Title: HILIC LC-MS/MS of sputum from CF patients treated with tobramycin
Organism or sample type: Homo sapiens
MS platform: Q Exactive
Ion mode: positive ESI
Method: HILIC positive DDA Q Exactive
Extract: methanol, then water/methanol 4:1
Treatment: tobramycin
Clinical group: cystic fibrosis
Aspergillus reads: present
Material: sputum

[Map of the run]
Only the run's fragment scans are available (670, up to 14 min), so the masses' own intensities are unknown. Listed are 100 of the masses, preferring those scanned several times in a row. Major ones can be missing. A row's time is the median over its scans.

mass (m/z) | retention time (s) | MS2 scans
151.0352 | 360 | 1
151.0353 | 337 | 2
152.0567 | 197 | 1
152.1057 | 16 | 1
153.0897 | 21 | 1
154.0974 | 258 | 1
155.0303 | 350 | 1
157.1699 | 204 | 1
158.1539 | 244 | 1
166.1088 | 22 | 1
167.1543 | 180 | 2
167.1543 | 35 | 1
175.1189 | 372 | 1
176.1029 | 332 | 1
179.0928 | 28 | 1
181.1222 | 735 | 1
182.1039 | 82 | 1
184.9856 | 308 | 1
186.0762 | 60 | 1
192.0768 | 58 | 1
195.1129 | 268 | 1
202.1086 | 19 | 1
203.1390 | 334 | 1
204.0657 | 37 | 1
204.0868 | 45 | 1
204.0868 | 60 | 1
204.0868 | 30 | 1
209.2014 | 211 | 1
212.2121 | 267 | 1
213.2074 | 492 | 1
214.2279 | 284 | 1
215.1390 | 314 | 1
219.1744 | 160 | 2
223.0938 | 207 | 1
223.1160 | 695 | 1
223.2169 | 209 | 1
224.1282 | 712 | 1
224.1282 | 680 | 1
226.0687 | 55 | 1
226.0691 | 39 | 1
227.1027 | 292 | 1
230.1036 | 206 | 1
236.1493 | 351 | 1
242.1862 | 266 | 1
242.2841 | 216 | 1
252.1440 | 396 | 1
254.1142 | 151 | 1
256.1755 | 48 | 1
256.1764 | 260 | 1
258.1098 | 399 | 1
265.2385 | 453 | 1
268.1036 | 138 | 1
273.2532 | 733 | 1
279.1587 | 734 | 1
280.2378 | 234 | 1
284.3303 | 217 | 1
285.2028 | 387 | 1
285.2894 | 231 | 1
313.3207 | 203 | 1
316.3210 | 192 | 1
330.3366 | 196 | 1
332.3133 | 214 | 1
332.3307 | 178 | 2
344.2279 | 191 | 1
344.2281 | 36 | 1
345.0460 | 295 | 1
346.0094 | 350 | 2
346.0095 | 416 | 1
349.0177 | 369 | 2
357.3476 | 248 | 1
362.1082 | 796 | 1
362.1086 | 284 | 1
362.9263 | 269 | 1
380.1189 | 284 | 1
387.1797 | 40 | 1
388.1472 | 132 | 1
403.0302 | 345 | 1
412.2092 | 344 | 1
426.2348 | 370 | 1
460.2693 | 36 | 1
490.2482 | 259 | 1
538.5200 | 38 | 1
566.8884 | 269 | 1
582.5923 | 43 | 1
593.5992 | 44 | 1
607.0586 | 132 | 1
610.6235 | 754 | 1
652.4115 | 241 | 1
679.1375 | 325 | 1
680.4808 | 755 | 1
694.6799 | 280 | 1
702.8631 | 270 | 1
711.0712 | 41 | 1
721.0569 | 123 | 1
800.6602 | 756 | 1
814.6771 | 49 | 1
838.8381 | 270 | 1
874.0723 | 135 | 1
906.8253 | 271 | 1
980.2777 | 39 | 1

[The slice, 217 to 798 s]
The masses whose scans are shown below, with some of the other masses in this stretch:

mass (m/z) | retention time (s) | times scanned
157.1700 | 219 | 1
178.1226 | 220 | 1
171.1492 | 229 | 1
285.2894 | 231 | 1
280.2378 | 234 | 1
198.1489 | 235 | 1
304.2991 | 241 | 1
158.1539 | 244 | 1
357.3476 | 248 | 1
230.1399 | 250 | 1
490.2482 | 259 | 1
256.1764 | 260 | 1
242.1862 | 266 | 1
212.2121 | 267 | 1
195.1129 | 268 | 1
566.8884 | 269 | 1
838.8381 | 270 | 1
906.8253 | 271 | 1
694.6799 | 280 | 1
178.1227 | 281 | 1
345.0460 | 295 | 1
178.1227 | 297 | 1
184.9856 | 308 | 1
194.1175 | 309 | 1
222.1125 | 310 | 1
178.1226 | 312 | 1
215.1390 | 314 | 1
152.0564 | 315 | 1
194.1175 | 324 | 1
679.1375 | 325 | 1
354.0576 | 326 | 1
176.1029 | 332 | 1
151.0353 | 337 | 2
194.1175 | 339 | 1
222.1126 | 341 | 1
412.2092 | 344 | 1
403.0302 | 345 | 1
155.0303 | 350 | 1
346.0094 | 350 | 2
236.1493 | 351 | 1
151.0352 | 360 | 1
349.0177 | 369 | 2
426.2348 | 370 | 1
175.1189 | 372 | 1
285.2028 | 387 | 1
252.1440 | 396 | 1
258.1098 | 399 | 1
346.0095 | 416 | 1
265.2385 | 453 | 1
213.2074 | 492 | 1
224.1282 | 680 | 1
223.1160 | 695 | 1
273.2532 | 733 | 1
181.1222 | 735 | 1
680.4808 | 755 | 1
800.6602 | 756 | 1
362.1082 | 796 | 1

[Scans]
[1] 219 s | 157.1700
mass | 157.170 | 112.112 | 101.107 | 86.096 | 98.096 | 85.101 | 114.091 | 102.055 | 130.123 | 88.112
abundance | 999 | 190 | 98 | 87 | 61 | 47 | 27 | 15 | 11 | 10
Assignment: Composition C9H21N2+; not identified further.

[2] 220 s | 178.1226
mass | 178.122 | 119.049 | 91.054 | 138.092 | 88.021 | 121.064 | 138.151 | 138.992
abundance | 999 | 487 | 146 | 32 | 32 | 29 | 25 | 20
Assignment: Composition C11H16NO+; not identified further.

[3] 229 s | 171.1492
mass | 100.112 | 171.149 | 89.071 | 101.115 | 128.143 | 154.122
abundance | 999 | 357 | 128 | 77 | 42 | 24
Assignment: Likely formula C9H18N2O ([M+H]+, ion C9H19N2O+).
Chance of each structure for C9H18N2O [M+H]+: 1-Cyclohexyl-3-ethylurea, CCNC(=O)NC1CCCCC1, p=16% | 2-amino-N-cyclohexylpropanamide, CC(N)C(=O)NC1CCCCC1, p=7% | other, p=77%

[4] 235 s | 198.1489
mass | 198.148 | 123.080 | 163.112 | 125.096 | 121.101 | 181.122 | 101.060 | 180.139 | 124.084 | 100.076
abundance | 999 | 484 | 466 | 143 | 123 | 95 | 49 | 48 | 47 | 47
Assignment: Assigned ions: 163.112 C11H15O+, 125.096 C8H13O+, 123.080 C8H11O+, 121.101 C9H13+. Composition C11H20NO2+; not identified further.

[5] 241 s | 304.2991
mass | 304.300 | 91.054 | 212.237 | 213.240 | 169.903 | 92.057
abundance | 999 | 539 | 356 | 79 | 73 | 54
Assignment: [M]+ of C21H38N: Benzododecinium, CCCCCCCCCCCC[N+](C)(C)Cc1ccccc1, or an isomer much like it. Class: Benzene and substituted derivatives.

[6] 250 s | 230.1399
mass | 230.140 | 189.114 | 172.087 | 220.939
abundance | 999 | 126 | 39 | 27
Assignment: Composition C12H16N5+; not identified further.

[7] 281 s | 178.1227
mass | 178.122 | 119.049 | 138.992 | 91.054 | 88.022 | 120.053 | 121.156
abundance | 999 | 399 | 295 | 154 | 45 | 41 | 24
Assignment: Composition C11H16NO+; not identified further.

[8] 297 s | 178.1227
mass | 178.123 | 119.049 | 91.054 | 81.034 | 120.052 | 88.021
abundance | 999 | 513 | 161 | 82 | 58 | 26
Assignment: Composition C11H16NO+; not identified further.
Chance of each structure for C11H16NO [M]+: trimethyl(phenacyl)azanium, C[N+](C)(C)CC(=O)c1ccccc1, p=15% | (2-formylphenyl)methyl-trimethylazanium, C[N+](C)(C)Cc1ccccc1C=O, p=5% | other, p=80%

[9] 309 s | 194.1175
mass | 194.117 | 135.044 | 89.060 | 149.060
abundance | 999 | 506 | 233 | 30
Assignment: Fragment formulas: 149.060 C9H9O2+, 135.044 C8H7O2+. Composition C11H16NO2+; not identified further.

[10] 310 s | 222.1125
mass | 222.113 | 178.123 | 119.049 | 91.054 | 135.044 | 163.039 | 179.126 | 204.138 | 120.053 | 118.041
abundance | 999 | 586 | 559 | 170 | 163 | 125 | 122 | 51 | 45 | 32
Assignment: Composition C12H16NO3+; not identified further.

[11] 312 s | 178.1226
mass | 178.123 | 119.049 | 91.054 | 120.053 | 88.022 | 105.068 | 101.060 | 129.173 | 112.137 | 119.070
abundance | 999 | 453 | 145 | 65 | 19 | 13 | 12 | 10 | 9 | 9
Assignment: Fragments: 119.049 C8H7O+, 91.054 C7H7+. Composition C11H16NO+; not identified further.

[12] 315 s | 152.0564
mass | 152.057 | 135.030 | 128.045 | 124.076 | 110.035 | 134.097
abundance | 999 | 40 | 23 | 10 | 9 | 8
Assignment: Composition C5H6N5O+; not identified further.

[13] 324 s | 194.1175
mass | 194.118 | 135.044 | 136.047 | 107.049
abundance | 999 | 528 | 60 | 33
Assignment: Composition C11H16NO2+; not identified further.

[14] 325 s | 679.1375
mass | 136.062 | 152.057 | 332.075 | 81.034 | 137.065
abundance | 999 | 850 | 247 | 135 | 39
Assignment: Low-mass fragments fit 136.062 C5H6N5+, 81.034 C5H5O+. Possible markers: 136.062 (protonated adenine). Tentative formulas, best first: C19H33N6O17P2+, score 0.15. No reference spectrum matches.

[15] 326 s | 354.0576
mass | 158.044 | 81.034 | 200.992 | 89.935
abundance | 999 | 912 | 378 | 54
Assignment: Fragments: 200.992 C5H7NaO5P+, 158.044 C5H5N5Na+, 81.034 C5H5O+. Tentatively Deoxyadenosine monophosphate, Nc1ncnc2c1ncn2C1CC(O)C(COP(=O)(O)O)O1 (C10H14N5O6P, [M+Na]+).
Chance of each structure for C10H14N5O6P [M+Na]+: Deoxyadenosine monophosphate, Nc1ncnc2c1ncn2C1CC(O)C(COP(=O)(O)O)O1, p=55% | Nc1ncc2ncn(C3CC(O)C(COP(=O)(O)O)O3)c2n1, p=12% | other, p=33%

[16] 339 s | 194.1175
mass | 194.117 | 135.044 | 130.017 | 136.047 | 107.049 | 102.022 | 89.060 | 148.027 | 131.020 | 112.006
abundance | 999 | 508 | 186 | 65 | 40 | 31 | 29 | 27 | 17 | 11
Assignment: Peaks explained: 135.044 C8H7O2+, 107.049 C7H7O+. Composition C11H16NO2+; not identified further.

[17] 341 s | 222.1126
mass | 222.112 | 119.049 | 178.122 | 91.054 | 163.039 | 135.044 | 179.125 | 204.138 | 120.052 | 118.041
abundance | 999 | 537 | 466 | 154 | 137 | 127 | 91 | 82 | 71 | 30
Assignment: Assigned ions: 178.122 C11H16NO+, 163.039 C9H7O3+, 119.049 C8H7O+, 91.054 C7H7+. Composition C12H16NO3+; not identified further.

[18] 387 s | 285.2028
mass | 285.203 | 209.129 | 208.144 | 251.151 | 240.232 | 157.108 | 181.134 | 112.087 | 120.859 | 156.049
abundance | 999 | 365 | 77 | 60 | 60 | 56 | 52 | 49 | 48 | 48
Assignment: Low-mass fragments fit 157.108 C6H13N4O+, 112.087 C5H10N3+. No formula scored well. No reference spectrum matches.

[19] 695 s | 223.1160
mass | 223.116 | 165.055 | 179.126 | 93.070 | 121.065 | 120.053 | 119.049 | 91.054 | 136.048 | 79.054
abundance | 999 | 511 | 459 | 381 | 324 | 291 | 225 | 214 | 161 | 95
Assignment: Losses from the precursor: CO2 to 179.126. Composition C12H16NO3+; not identified further. The selected precursor is its M+1 isotope peak.

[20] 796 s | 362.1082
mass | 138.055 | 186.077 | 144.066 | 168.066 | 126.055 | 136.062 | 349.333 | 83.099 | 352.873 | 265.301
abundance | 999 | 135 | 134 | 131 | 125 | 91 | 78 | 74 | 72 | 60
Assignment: Losses from the precursor: C6H8O6 to 186.077. Fragments: 186.077 C8H12NO4+, 144.066 C6H10NO3+, 138.055 C7H8NO2+. Tentatively CC(=O)NC1C(O)OC(CO)C(O)C1OC1OC(C(=O)O)=CC(O)C1O (C14H21NO11, [M+H-H2O]+). Class: Organooxygen compounds.
Chance of each structure for C14H21NO11 [M+H-H2O]+: CC(=O)NC1C(O)OC(CO)C(O)C1OC1OC(C(=O)O)=CC(O)C1O, p=57% | CC(=O)NC1C(O)OC(CO)C(OC2OC(C(=O)O)=CC(O)C2O)C1O, p=9% | CC(=O)NC(C=O)C(OC1OC(C(=O)O)=CC(O)C1O)C(O)C(O)CO, p=7% | CC(=O)NC1C(OCC(O)C2OC(=O)C(O)=C2O)OC(CO)C(O)C1O, p=6% | other, p=21%

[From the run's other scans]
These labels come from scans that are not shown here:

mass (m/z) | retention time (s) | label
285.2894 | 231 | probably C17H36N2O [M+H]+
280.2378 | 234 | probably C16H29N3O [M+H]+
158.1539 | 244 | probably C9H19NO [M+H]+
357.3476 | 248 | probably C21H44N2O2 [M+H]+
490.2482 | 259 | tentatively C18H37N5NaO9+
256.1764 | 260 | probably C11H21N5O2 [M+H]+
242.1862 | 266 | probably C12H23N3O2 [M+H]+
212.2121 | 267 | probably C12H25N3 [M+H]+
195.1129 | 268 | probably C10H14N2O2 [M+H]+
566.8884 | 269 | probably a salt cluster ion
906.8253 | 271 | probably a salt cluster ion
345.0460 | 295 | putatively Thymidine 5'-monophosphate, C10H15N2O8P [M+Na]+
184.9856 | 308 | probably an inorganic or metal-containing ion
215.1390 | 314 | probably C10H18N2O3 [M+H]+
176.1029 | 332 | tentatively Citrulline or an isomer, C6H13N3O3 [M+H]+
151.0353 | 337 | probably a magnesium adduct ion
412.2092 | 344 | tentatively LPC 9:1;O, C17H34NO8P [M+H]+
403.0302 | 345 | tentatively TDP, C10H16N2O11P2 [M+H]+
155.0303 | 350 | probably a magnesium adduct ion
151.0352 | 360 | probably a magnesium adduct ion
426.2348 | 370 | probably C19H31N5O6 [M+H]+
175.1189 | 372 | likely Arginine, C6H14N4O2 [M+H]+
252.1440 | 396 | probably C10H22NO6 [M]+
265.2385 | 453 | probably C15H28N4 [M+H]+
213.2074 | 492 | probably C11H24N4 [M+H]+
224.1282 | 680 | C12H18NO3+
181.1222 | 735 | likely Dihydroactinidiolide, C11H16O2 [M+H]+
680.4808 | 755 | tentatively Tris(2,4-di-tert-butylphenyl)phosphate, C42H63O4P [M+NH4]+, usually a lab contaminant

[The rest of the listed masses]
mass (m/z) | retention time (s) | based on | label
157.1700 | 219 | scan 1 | C9H21N2+
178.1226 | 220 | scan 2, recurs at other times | C11H16NO+ (perhaps background, or a peak's tail)
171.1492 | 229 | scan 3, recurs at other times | probably C9H18N2O [M+H]+ (perhaps background, or a peak's tail)
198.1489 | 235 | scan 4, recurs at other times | C11H20NO2+ (perhaps background, or a peak's tail)
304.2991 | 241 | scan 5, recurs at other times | Benzododecinium or an isomer, C21H38N [M]+, usually a lab contaminant (perhaps background, or a peak's tail)
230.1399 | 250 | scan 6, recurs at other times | C12H16N5+ (perhaps background, or a peak's tail)
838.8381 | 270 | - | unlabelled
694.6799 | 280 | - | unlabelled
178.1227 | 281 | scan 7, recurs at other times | C11H16NO+ (perhaps background, or a peak's tail)
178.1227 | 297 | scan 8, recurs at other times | C11H16NO+ (perhaps background, or a peak's tail)
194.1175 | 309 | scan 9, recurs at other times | C11H16NO2+ (perhaps background, or a peak's tail)
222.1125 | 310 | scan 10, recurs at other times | C12H16NO3+ (perhaps background, or a peak's tail)
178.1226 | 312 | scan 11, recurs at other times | C11H16NO+ (perhaps background, or a peak's tail)
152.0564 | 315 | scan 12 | C5H6N5O+
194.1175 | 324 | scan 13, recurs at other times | C11H16NO2+ (perhaps background, or a peak's tail)
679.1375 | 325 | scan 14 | unlabelled
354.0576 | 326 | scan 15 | tentatively Deoxyadenosine monophosphate, C10H14N5O6P [M+Na]+
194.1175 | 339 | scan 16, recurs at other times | C11H16NO2+ (perhaps background, or a peak's tail)
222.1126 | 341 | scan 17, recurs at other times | C12H16NO3+ (perhaps background, or a peak's tail)
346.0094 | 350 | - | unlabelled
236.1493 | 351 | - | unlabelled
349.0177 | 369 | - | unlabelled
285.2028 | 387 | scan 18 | unlabelled
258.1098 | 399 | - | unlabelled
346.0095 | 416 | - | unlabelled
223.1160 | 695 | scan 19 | perhaps an isotope peak of C12H16NO3+
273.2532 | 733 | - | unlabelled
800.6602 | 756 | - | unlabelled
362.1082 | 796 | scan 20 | tentatively CC(=O)NC1C(O)OC(CO)C(O)C1OC1OC(C(=O)O)=CC(O)C1O, C14H21NO11 [M+H-H2O]+